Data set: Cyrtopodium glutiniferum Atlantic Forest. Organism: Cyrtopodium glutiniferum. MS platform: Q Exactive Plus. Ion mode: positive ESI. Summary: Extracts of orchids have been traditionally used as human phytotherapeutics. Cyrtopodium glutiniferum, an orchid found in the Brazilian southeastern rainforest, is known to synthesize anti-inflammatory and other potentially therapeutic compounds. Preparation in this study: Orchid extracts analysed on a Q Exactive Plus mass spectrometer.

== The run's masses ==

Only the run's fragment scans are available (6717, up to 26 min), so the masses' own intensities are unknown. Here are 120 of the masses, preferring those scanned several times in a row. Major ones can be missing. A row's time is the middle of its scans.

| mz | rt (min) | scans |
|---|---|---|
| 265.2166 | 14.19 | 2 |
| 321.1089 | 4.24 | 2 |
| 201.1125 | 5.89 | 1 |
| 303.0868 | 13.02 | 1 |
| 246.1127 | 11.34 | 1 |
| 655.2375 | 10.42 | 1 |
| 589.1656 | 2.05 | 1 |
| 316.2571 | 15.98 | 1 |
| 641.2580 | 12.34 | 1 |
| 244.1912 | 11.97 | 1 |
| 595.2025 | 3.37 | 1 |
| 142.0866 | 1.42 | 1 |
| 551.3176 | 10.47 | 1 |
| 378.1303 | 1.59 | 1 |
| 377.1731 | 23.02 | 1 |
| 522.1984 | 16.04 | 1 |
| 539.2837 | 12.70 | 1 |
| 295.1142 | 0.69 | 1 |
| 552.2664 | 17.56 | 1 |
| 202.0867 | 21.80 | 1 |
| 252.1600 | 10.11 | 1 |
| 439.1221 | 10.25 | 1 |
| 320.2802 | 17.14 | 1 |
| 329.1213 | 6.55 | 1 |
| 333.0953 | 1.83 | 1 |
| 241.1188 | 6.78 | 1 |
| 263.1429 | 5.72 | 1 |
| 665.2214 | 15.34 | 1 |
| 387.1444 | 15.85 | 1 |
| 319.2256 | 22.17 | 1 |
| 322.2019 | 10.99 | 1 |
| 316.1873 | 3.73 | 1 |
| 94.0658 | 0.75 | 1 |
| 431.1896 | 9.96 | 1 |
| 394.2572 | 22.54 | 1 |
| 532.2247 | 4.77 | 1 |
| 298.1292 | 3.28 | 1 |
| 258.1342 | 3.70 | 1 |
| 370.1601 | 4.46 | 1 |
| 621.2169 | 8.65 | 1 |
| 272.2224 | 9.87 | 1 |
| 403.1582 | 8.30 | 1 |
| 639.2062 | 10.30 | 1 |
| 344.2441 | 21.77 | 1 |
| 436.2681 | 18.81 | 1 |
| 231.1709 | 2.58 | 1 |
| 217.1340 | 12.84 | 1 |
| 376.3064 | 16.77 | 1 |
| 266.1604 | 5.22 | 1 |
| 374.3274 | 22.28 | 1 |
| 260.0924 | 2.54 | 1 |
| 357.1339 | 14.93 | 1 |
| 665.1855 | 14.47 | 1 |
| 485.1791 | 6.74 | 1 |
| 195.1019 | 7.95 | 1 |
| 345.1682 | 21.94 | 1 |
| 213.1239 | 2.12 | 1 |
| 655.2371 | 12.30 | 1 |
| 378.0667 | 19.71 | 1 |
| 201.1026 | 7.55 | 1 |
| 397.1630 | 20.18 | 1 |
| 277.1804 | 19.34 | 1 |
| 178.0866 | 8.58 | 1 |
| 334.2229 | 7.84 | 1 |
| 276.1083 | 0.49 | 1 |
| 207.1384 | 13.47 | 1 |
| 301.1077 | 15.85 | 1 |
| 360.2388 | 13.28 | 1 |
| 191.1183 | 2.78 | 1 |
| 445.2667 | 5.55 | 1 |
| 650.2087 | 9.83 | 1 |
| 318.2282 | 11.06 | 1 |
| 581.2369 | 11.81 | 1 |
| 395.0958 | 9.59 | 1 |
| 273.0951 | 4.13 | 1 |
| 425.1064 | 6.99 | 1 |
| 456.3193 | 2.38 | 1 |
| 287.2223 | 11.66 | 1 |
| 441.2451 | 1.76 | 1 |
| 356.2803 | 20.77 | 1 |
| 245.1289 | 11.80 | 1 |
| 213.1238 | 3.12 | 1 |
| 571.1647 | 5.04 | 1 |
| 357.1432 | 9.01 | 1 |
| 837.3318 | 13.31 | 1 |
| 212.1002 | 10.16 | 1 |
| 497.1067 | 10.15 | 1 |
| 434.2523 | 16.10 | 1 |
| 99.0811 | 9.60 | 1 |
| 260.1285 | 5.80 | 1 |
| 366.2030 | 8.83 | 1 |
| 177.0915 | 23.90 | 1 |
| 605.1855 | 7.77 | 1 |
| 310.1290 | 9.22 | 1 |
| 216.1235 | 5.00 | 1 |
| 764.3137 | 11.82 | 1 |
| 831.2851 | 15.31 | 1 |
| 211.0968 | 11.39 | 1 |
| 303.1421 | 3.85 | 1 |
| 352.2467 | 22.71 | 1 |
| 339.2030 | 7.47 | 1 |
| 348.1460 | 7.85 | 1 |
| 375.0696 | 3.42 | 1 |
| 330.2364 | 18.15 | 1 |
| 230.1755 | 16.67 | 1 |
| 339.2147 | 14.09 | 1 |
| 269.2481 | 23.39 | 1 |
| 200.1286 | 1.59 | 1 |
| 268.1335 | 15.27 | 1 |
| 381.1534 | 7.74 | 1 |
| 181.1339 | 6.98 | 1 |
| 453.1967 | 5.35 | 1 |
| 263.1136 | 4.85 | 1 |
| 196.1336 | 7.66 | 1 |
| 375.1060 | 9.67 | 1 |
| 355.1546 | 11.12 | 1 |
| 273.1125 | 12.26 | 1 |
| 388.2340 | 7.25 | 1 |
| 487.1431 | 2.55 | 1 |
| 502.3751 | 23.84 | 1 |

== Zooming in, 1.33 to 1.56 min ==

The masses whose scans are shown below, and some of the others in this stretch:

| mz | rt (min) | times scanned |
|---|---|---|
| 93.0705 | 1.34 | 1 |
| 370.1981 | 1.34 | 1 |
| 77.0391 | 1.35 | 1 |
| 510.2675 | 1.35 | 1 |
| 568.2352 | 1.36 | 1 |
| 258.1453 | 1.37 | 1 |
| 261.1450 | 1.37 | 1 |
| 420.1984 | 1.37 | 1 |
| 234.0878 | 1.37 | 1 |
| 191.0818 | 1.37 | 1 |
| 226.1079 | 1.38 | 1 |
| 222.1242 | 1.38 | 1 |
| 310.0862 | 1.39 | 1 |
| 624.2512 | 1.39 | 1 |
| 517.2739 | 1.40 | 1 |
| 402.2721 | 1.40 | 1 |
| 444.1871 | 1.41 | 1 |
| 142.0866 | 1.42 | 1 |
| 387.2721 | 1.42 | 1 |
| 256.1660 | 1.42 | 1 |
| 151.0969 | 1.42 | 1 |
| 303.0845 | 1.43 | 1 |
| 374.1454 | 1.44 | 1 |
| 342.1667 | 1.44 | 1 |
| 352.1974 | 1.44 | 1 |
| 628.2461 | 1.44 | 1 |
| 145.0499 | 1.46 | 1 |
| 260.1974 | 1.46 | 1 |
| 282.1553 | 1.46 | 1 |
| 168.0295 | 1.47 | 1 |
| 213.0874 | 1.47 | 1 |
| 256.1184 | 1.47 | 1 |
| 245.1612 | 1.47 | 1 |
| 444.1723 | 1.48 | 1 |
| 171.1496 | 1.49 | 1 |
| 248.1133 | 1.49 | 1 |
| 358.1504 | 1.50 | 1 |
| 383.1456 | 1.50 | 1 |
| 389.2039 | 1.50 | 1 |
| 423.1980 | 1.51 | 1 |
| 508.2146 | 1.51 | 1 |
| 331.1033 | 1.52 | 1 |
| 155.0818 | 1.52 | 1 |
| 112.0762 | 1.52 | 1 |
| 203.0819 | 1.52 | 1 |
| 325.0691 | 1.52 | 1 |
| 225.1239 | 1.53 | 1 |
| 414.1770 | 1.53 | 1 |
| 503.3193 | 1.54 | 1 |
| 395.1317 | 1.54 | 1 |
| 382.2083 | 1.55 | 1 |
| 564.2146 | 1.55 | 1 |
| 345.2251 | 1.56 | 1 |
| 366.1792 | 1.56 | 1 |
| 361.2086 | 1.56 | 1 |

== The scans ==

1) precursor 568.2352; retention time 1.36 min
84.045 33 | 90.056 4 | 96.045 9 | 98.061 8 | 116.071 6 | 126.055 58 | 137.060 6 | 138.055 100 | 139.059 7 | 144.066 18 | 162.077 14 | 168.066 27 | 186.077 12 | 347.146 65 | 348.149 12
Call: Ion C22H38N3O14+, likely [M+H]+ of C22H37N3O14; structure open. Estimated probability 0.98.
Chance of each structure for C22H37N3O14 [M+H]+:
- 0.11 (NAG)(NAM)-A, CC(=O)NC1C(OC2C(CO)OC(O)C(NC(C)=O)C2OC(C)C(=O)NC(C)C(=O)O)OC(CO)C(O)C1O
- 0.05 CC(=O)NC1C(O)OC(CO)C(OC2OC(CO)C(O)C(OC(C)C(=O)NC(C)C(=O)O)C2NC(C)=O)C1O (in silico)
- 0.84 something else
Annotated peaks:
- 347.146 C14H23N2O8+
- 186.077 C8H12NO4+
- 168.066 C8H10NO3+
- 162.077 C6H12NO4+
- 144.066 C6H10NO3+
- 138.055 C7H8NO2+
- 137.060 C8H9O2+
- 126.055 C6H8NO2+
- 116.071 C5H10NO2+
- 98.061 C5H8NO+
- 96.045 C5H6NO+
- 90.056 C3H8NO2+
- 84.045 C4H6NO+

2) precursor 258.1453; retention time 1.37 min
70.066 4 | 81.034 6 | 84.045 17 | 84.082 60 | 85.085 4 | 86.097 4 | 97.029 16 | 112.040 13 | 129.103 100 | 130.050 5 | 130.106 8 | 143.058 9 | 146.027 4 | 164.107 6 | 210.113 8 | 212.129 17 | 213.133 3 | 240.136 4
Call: Composition C11H20N3O4+; not identified further. Estimated probability 1.00.
Chance of each structure for C11H21N3O5 [M+H-H2O]+:
- 0.13 gamma-Glutamyllysine, NCCCCC(NC(=O)CCC(N)C(=O)O)C(=O)O
- 0.87 something else
Annotated peaks:
- 164.107 C10H14NO+
- 130.050 C5H8NO3+
- 129.103 C6H13N2O+
- 112.040 C5H6NO2+
- 97.029 C5H5O2+
- 86.097 C5H12N+
- 84.082 C5H10N+
- 84.045 C4H6NO+
- 81.034 C5H5O+
- 70.066 C4H8N+

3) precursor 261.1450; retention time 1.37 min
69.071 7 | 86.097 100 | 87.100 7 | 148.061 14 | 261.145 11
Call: [M+H]+ of Leu-Glu (C11H20N2O5); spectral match. CC(C)CC(N)C(=O)NC(CCC(=O)O)C(=O)O The isomer Isoleucylglutamate (CCC(C)C(N)C(=O)NC(CCC(=O)O)C(=O)O) fits about as well.
Annotated peaks:
- 261.145 C11H21N2O5+ (precursor)
- 148.061 C5H10NO4+
- 86.097 C5H12N+
- 69.071 C5H9+

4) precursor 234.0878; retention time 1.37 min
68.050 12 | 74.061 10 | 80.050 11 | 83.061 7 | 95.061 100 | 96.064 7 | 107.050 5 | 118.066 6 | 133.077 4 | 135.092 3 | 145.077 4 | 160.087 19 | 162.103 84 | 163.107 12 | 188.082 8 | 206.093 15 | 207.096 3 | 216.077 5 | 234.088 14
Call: Ion C11H12N3O3+, likely [M+H]+ of C11H11N3O3; structure open. Estimated probability 0.91.
Chance of each structure for C11H11N3O3 [M+H]+:
- 0.13 O=Cc1cccn1C(Cc1cnc[nH]1)C(=O)O (in silico)
- 0.87 something else
Annotated peaks:
- 234.088 C11H12N3O3+ (precursor)
- 206.093 C10H12N3O2+
- 162.103 C9H12N3+
- 160.087 C9H10N3+
- 145.077 C9H9N2+
- 133.077 C8H9N2+
- 118.066 C8H8N+
- 107.050 C7H7O+
- 95.061 C5H7N2+
- 83.061 C4H7N2+
- 80.050 C5H6N+
- 74.061 C3H8NO+
- 68.050 C4H6N+

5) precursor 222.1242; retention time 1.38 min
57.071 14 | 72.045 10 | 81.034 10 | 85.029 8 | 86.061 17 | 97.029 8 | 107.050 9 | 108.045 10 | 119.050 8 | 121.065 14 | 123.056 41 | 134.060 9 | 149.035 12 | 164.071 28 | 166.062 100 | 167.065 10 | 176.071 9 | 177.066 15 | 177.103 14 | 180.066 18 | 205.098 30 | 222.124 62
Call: Tentative composition C11H16N3O2+. Estimated probability 0.87.
Annotated peaks:
- 222.124 C11H16N3O2+ (precursor)
- 205.098 C11H13N2O2+
- 177.103 C10H13N2O+
- 177.066 C9H9N2O2+
- 176.071 C10H10NO2+
- 166.062 C7H8N3O2+
- 164.071 C9H10NO2+
- 149.035 C7H5N2O2+
- 134.060 C8H8NO+
- 123.056 C6H7N2O+
- 121.065 C8H9O+
- 119.050 C8H7O+
- 108.045 C6H6NO+
- 107.050 C7H7O+
- 97.029 C5H5O2+
- 86.061 C4H8NO+
- 85.029 C4H5O2+
- 81.034 C5H5O+
- 72.045 C3H6NO+
- 57.071 C4H9+

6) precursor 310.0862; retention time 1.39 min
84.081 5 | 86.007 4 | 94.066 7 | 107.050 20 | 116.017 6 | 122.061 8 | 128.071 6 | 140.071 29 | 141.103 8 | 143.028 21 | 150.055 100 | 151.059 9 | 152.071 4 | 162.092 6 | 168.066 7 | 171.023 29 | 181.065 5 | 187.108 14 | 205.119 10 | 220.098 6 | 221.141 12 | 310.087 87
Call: Ion C13H16N3O4S+, likely [M+H]+ of C13H15N3O4S; structure open. Estimated probability 0.84.
Annotated peaks:
- 310.087 C13H16N3O4S+ (precursor)
- 220.098 C12H14NO3+
- 171.023 C6H7N2O2S+
- 168.066 C8H10NO3+
- 162.092 C10H12NO+
- 152.071 C8H10NO2+
- 150.055 C8H8NO2+
- 143.028 C5H7N2OS+
- 141.103 C7H13N2O+
- 140.071 C7H10NO2+
- 128.071 C6H10NO2+
- 122.061 C7H8NO+
- 116.017 C4H6NOS+
- 107.050 C7H7O+
- 94.066 C6H8N+
- 86.007 C3H4NS+
- 84.081 C5H10N+

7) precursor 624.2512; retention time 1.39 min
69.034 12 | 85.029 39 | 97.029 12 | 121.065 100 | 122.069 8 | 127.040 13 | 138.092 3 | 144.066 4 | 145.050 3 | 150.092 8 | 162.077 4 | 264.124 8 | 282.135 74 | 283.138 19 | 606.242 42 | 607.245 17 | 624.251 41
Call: Composition C26H42NO16+; not identified further. Estimated probability 1.00.
Annotated peaks:
- 624.251 C26H42NO16+ (precursor)
- 606.242 C26H40NO15+
- 282.135 C14H20NO5+
- 264.124 C14H18NO4+
- 150.092 C9H12NO+
- 144.066 C6H10NO3+
- 127.040 C6H7O3+
- 121.065 C8H9O+
- 97.029 C5H5O2+
- 85.029 C4H5O2+
- 69.034 C4H5O+

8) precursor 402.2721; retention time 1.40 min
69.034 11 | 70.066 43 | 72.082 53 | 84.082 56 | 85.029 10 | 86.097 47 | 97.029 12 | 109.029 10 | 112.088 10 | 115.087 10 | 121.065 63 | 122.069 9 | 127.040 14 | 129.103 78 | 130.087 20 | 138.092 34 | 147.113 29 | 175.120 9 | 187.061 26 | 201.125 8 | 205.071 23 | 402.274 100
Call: Small ions: 147.113 C6H15N2O2+, 138.092 C8H12NO+, 130.087 C6H12NO2+, 129.103 C6H13N2O+, 127.040 C6H7O3+, 121.065 C8H9O+, 115.087 C5H11N2O+, 112.088 C5H10N3+, 109.029 C6H5O2+, 97.029 C5H5O2+, 86.097 C5H12N+, 85.029 C4H5O2+, 84.082 C5H10N+, 72.082 C4H10N+, 70.066 C4H8N+, 69.034 C4H5O+. Often a marker: 86.097 (leucine or isoleucine immonium), 84.082 (lysine or pipecolate immonium), 70.066 (proline immonium); isomers are possible. Ranked ion formulas (unconfirmed): C18H36N5O5+, score 0.30.

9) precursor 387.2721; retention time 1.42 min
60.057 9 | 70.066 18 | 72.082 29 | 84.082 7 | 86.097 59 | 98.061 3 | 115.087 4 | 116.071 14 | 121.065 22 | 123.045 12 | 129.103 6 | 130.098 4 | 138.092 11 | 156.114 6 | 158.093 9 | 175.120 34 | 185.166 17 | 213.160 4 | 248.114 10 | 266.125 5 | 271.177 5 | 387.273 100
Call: Ion C17H35N6O4+, likely [M+H]+ of C17H34N6O4; structure open. Estimated probability 0.99.
Annotated peaks:
- 387.273 C17H35N6O4+ (precursor)
- 271.177 C12H23N4O3+
- 213.160 C11H21N2O2+
- 185.166 C10H21N2O+
- 175.120 C6H15N4O2+
- 158.093 C6H12N3O2+
- 156.114 C7H14N3O+
- 138.092 C8H12NO+
- 130.098 C5H12N3O+
- 129.103 C6H13N2O+
- 123.045 C7H7O2+
- 121.065 C8H9O+
- 116.071 C5H10NO2+
- 115.087 C5H11N2O+
- 98.061 C5H8NO+
- 86.097 C5H12N+
- 84.082 C5H10N+
- 72.082 C4H10N+
- 70.066 C4H8N+

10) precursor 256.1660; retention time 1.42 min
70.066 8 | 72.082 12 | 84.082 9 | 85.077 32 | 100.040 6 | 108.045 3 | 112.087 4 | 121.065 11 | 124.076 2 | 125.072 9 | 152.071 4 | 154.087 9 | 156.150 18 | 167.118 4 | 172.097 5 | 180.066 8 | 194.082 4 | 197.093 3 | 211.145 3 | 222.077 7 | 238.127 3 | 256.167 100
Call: Tentative composition C12H22N3O3+. This ion alone may not settle the call. Estimated probability 0.68.
Annotated peaks:
- 256.167 C12H22N3O3+ (precursor)
- 211.145 C11H19N2O2+
- 197.093 C9H13N2O3+
- 172.097 C8H14NO3+
- 167.118 C9H15N2O+
- 156.150 C8H18N3+
- 154.087 C8H12NO2+
- 152.071 C8H10NO2+
- 125.072 C6H9N2O+
- 124.076 C7H10NO+
- 121.065 C8H9O+
- 112.087 C5H10N3+
- 108.045 C6H6NO+
- 100.040 C4H6NO2+
- 85.077 C4H9N2+
- 84.082 C5H10N+
- 72.082 C4H10N+
- 70.066 C4H8N+

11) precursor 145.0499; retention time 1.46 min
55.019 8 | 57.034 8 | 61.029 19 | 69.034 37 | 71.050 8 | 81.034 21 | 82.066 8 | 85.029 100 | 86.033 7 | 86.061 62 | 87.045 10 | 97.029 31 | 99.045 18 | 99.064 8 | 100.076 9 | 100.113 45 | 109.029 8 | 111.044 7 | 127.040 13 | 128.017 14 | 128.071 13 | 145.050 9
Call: Composition C6H9O4+; not identified further. Estimated probability 1.00.
Annotated peaks:
- 145.050 C6H9O4+ (precursor)
- 127.040 C6H7O3+
- 109.029 C6H5O2+
- 99.045 C5H7O2+
- 97.029 C5H5O2+
- 87.045 C4H7O2+
- 85.029 C4H5O2+
- 81.034 C5H5O+
- 71.050 C4H7O+
- 69.034 C4H5O+
- 61.029 C2H5O2+
- 57.034 C3H5O+
- 55.019 C3H3O+

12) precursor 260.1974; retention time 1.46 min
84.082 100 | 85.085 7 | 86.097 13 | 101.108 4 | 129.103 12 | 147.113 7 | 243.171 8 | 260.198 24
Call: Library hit: H-Lys-Leu-OH; C12H25N3O3; [M+H]+; CC(C)CC(NC(=O)C(N)CCCCN)C(=O)O. Stereochemistry is not determined.
Annotated peaks:
- 260.198 C12H26N3O3+ (precursor)
- 243.171 C12H23N2O3+
- 147.113 C6H15N2O2+
- 129.103 C6H13N2O+
- 101.108 C5H13N2+
- 86.097 C5H12N+
- 84.082 C5H10N+

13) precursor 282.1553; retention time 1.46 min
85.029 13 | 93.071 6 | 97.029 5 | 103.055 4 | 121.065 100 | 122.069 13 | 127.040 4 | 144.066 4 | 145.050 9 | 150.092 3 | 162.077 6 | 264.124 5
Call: Ion C11H24NO7+, likely [M+NH4]+ of C11H20O7; structure open. Estimated probability 0.86.
Chance of each structure for C11H20O7 [M+NH4]+:
- 0.06 CC(C)CC(=O)OC1OC(CO)C(O)C(O)C1O
- 0.06 CC(=CCOC1OC(CO)C(O)C(O)C1O)CO
- 0.88 something else
Annotated peaks:
- 162.077 C6H12NO4+
- 145.050 C6H9O4+
- 127.040 C6H7O3+
- 121.065 C8H9O+
- 97.029 C5H5O2+
- 93.071 C7H9+
- 85.029 C4H5O2+

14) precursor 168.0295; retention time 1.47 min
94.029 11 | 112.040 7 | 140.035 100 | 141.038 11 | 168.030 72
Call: Composition C7H6NO4+; not identified further. Estimated probability 1.00.
Annotated peaks:
- 168.030 C7H6NO4+ (precursor)
- 140.035 C6H6NO3+
- 112.040 C5H6NO2+
- 94.029 C5H4NO+

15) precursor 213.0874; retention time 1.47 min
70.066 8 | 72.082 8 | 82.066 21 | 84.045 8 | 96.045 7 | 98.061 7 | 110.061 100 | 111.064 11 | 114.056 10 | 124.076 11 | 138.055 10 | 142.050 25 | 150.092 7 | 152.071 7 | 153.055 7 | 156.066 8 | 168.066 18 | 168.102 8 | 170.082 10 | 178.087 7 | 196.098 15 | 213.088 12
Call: Composition C9H13N2O4+; not identified further. Estimated probability 0.99.
Annotated peaks:
- 213.088 C9H13N2O4+ (precursor)
- 170.082 C8H12NO3+
- 168.066 C8H10NO3+
- 156.066 C7H10NO3+
- 153.055 C8H9O3+
- 152.071 C8H10NO2+
- 142.050 C6H8NO3+
- 138.055 C7H8NO2+
- 124.076 C7H10NO+
- 114.056 C5H8NO2+
- 110.061 C6H8NO+
- 98.061 C5H8NO+
- 96.045 C5H6NO+
- 84.045 C4H6NO+
- 82.066 C5H8N+
- 72.082 C4H10N+
- 70.066 C4H8N+

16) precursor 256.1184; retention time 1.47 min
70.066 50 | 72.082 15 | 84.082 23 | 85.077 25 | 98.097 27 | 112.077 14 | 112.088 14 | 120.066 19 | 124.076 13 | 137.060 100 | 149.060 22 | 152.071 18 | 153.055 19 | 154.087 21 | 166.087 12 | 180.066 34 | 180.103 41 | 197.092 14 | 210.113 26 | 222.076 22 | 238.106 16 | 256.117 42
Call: Ion C12H18NO5+, likely [M+H]+ of C12H17NO5; structure open. Estimated probability 0.96.
Chance of each structure for C12H17NO5 [M+H]+:
- 0.32 COc1cc(CNC(C(=O)O)C(C)O)ccc1O
- 0.08 CC(O)C(NCCc1ccc(O)c(O)c1)C(=O)O (in silico)
- 0.60 something else
Annotated peaks:
- 256.117 C12H18NO5+ (precursor)
- 222.076 C11H12NO4+
- 210.113 C11H16NO3+
- 180.103 C10H14NO2+
- 180.066 C9H10NO3+
- 166.087 C9H12NO2+
- 154.087 C8H12NO2+
- 153.055 C8H9O3+
- 152.071 C8H10NO2+
- 149.060 C9H9O2+
- 137.060 C8H9O2+
- 124.076 C7H10NO+
- 120.066 C4H10NO3+
- 112.077 C6H10NO+
- 98.097 C6H12N+
- 84.082 C5H10N+
- 72.082 C4H10N+
- 70.066 C4H8N+

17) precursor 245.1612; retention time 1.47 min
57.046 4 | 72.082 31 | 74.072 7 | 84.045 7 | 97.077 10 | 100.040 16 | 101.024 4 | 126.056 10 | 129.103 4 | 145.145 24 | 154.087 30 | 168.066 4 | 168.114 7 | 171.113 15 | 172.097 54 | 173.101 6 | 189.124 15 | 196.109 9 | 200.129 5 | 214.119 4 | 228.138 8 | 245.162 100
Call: Ion C10H21N4O3+, likely [M+H]+ of C10H20N4O3; structure open. Estimated probability 0.93.
Annotated peaks:
- 245.162 C10H21N4O3+ (precursor)
- 214.119 C9H16N3O3+
- 196.109 C9H14N3O2+
- 189.124 C8H17N2O3+
- 172.097 C8H14NO3+
- 171.113 C8H15N2O2+
- 168.114 C8H14N3O+
- 154.087 C8H12NO2+
- 145.145 C6H17N4+
- 129.103 C6H13N2O+
- 126.056 C6H8NO2+
- 101.024 C4H5O3+
- 100.040 C4H6NO2+
- 97.077 C5H9N2+
- 84.045 C4H6NO+
- 72.082 C4H10N+
- 57.046 C2H5N2+

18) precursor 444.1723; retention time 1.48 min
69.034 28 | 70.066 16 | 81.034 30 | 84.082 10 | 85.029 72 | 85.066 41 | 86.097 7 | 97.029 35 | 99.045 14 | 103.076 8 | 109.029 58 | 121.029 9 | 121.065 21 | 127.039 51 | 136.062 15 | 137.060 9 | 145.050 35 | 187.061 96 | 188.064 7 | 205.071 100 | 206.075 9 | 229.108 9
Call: Ion C16H30NO13+, likely [M+NH4]+ of C16H26O13; structure open. Estimated probability 0.98.
Chance of each structure for C16H26O13 [M+NH4]+:
- 0.10 CC(=O)OCC1OC(OC2OC(COC(C)=O)C(O)C(O)C2O)C(O)C(O)C1O
- 0.05 CC(=O)OCC1OC(OC2C(COC(C)=O)OC(O)C(O)C2O)C(O)C(O)C1O
- 0.04 6',6''-diacetyl-beta-sophorose, CC(=O)OCC1OC(OC2C(O)OC(COC(C)=O)C(O)C2O)C(O)C(O)C1O
- 0.81 something else
Annotated peaks:
- 229.108 C11H17O5+
- 205.071 C8H13O6+
- 187.061 C8H11O5+
- 145.050 C6H9O4+
- 137.060 C8H9O2+
- 127.039 C6H7O3+
- 121.065 C8H9O+
- 121.029 C7H5O2+
- 109.029 C6H5O2+
- 103.076 C5H11O2+
- 99.045 C5H7O2+
- 97.029 C5H5O2+
- 85.066 C5H9O+
- 85.029 C4H5O2+
- 81.034 C5H5O+
- 69.034 C4H5O+

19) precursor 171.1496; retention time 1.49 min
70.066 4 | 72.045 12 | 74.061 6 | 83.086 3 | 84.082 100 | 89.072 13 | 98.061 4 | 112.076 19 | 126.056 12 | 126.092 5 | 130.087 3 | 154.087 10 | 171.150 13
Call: Ion C9H19N2O+, likely [M+H]+ of C9H18N2O; structure open. Estimated probability 0.93.
Annotated peaks:
- 171.150 C9H19N2O+ (precursor)
- 126.092 C7H12NO+
- 112.076 C6H10NO+
- 98.061 C5H8NO+
- 89.072 C3H9N2O+
- 84.082 C5H10N+
- 74.061 C3H8NO+
- 72.045 C3H6NO+
- 70.066 C4H8N+

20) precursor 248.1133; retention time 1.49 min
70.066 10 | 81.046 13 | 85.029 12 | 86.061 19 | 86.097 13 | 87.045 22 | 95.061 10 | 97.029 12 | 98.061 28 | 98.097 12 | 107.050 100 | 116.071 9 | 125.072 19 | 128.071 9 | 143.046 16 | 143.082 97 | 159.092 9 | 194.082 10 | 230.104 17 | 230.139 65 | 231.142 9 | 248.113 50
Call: Tentative composition C10H18NO6+. Estimated probability 0.87.
Annotated peaks:
- 248.113 C10H18NO6+ (precursor)
- 230.104 C10H16NO5+
- 194.082 C10H12NO3+
- 128.071 C6H10NO2+
- 116.071 C5H10NO2+
- 107.050 C7H7O+
- 98.097 C6H12N+
- 98.061 C5H8NO+
- 97.029 C5H5O2+
- 87.045 C4H7O2+
- 86.097 C5H12N+
- 86.061 C4H8NO+
- 85.029 C4H5O2+
- 70.066 C4H8N+

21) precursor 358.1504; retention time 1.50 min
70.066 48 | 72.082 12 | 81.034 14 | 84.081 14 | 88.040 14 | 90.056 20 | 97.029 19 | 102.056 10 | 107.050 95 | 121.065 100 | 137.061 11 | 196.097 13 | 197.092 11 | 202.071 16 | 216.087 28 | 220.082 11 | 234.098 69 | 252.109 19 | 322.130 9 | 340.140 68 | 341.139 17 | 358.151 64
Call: Ion C16H24NO8+, likely [M+H]+ of C16H23NO8; structure open. Estimated probability 0.83.
Annotated peaks:
- 358.151 C16H24NO8+ (precursor)
- 322.130 C16H20NO6+
- 252.109 C9H18NO7+
- 234.098 C9H16NO6+
- 216.087 C9H14NO5+
- 202.071 C8H12NO5+
- 196.097 C10H14NO3+
- 137.061 C8H9O2+
- 121.065 C8H9O+
- 107.050 C7H7O+
- 102.056 C4H8NO2+
- 97.029 C5H5O2+
- 90.056 C3H8NO2+
- 88.040 C3H6NO2+
- 84.081 C5H10N+
- 81.034 C5H5O+
- 72.082 C4H10N+
- 70.066 C4H8N+

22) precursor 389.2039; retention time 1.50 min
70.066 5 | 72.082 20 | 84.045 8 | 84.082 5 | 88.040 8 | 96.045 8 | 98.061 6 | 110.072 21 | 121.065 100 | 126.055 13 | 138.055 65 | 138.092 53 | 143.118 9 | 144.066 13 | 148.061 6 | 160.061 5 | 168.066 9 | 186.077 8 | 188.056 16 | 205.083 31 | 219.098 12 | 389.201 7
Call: Small ions: 160.061 C6H10NO4+, 144.066 C6H10NO3+, 143.118 C7H15N2O+, 138.092 C8H12NO+, 138.055 C7H8NO2+, 126.055 C6H8NO2+, 121.065 C8H9O+, 110.072 C5H8N3+, 98.061 C5H8NO+, 96.045 C5H6NO+, 88.040 C3H6NO2+, 84.045 C4H6NO+, 72.082 C4H10N+. Often a marker: 110.072 (histidine immonium); isomers are possible.

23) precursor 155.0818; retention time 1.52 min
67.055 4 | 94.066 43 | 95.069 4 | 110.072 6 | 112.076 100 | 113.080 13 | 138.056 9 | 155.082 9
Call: Ion C7H11N2O2+, likely [M+H]+ of C7H10N2O2; structure open. Estimated probability 0.80.
Annotated peaks:
- 155.082 C7H11N2O2+ (precursor)
- 138.056 C7H8NO2+
- 112.076 C6H10NO+
- 94.066 C6H8N+

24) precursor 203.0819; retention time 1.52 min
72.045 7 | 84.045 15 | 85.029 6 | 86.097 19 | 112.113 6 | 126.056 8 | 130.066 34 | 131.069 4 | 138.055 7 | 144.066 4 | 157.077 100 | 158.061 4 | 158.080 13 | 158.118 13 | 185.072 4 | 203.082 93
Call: Composition C11H11N2O2+; not identified further. Estimated probability 1.00.
Annotated peaks:
- 203.082 C11H11N2O2+ (precursor)
- 185.072 C11H9N2O+
- 157.077 C10H9N2+
- 138.055 C7H8NO2+
- 130.066 C9H8N+
- 126.056 C6H8NO2+
- 85.029 C4H5O2+
- 84.045 C4H6NO+
- 72.045 C3H6NO+

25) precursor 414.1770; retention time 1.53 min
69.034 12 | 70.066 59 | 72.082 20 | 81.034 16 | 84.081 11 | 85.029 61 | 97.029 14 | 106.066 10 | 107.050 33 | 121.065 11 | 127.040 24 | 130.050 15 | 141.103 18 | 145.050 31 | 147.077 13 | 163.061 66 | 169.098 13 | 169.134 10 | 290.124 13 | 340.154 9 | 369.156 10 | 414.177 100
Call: Level 4: C19H28NO9+.
Annotated peaks:
- 414.177 C19H28NO9+ (precursor)
- 369.156 C18H25O8+
- 340.154 C17H24O7+•
- 290.124 C12H20NO7+
- 163.061 C6H11O5+
- 145.050 C6H9O4+
- 130.050 C5H8NO3+
- 127.040 C6H7O3+
- 121.065 C8H9O+
- 107.050 C7H7O+
- 106.066 C7H8N+
- 97.029 C5H5O2+
- 85.029 C4H5O2+
- 84.081 C5H10N+
- 81.034 C5H5O+
- 72.082 C4H10N+
- 70.066 C4H8N+
- 69.034 C4H5O+

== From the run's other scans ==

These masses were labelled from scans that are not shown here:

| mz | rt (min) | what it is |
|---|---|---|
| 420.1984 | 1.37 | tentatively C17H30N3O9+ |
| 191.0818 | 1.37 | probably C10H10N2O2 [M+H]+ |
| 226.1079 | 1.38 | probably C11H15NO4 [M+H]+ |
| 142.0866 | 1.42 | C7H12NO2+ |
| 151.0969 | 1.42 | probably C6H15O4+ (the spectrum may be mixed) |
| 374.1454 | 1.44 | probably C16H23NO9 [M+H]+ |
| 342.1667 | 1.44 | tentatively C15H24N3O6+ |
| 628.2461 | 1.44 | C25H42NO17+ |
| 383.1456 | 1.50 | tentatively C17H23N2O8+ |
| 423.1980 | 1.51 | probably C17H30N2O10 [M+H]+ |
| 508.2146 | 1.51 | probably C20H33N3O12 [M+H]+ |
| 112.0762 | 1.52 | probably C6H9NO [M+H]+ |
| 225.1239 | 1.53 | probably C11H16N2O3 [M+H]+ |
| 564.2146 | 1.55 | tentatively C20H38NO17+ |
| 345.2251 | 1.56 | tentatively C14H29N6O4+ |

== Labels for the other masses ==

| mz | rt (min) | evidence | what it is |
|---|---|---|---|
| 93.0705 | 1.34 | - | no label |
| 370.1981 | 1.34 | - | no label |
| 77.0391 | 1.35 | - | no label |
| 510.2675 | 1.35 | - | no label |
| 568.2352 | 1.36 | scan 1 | probably C22H37N3O14 [M+H]+ |
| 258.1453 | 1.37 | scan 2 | C11H20N3O4+ |
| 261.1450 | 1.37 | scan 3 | putatively Leu-Glu or an isomer, C11H20N2O5 [M+H]+ |
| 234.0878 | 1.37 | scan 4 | probably C11H11N3O3 [M+H]+ |
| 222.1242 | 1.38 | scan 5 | tentatively C11H16N3O2+ |
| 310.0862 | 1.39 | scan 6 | probably C13H15N3O4S [M+H]+ |
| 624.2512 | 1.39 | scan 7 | C26H42NO16+ |
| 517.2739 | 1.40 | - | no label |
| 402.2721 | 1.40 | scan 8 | no label |
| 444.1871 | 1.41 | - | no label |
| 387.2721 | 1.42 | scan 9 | probably C17H34N6O4 [M+H]+ |
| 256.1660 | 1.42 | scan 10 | tentatively C12H22N3O3+ |
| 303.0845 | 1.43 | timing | probably [M+K]+ of the molecule that gives 282.1553 (C11H20O7) |
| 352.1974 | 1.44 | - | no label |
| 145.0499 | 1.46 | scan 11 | C6H9O4+ |
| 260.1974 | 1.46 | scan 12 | putatively H-Lys-Leu-OH or an isomer, C12H25N3O3 [M+H]+ |
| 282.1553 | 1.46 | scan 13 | probably C11H20O7 [M+NH4]+ |
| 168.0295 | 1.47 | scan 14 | C7H6NO4+ |
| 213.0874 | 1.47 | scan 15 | C9H13N2O4+ |
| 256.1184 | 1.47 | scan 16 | probably C12H17NO5 [M+H]+ |
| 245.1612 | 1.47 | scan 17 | probably C10H20N4O3 [M+H]+ |
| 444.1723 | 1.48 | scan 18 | probably C16H26O13 [M+NH4]+ |
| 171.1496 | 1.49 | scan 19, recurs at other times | probably C9H18N2O [M+H]+ (perhaps background, or a peak's tail) |
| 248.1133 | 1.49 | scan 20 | tentatively C10H18NO6+ |
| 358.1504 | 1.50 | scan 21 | probably C16H23NO8 [M+H]+ |
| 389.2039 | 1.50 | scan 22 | no label |
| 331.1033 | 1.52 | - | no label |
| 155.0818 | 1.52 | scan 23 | probably C7H10N2O2 [M+H]+ |
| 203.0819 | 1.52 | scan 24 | C11H11N2O2+ |
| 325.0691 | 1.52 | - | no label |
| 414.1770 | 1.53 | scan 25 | C19H28NO9+ |
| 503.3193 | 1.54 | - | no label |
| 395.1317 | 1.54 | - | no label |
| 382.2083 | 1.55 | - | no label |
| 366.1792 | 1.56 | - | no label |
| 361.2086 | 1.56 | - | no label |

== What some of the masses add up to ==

- At 1.46 min, 2 masses probably come from one molecule, C11H20O7: 282.1553 [M+NH4]+ and 303.0845 [M+K]+.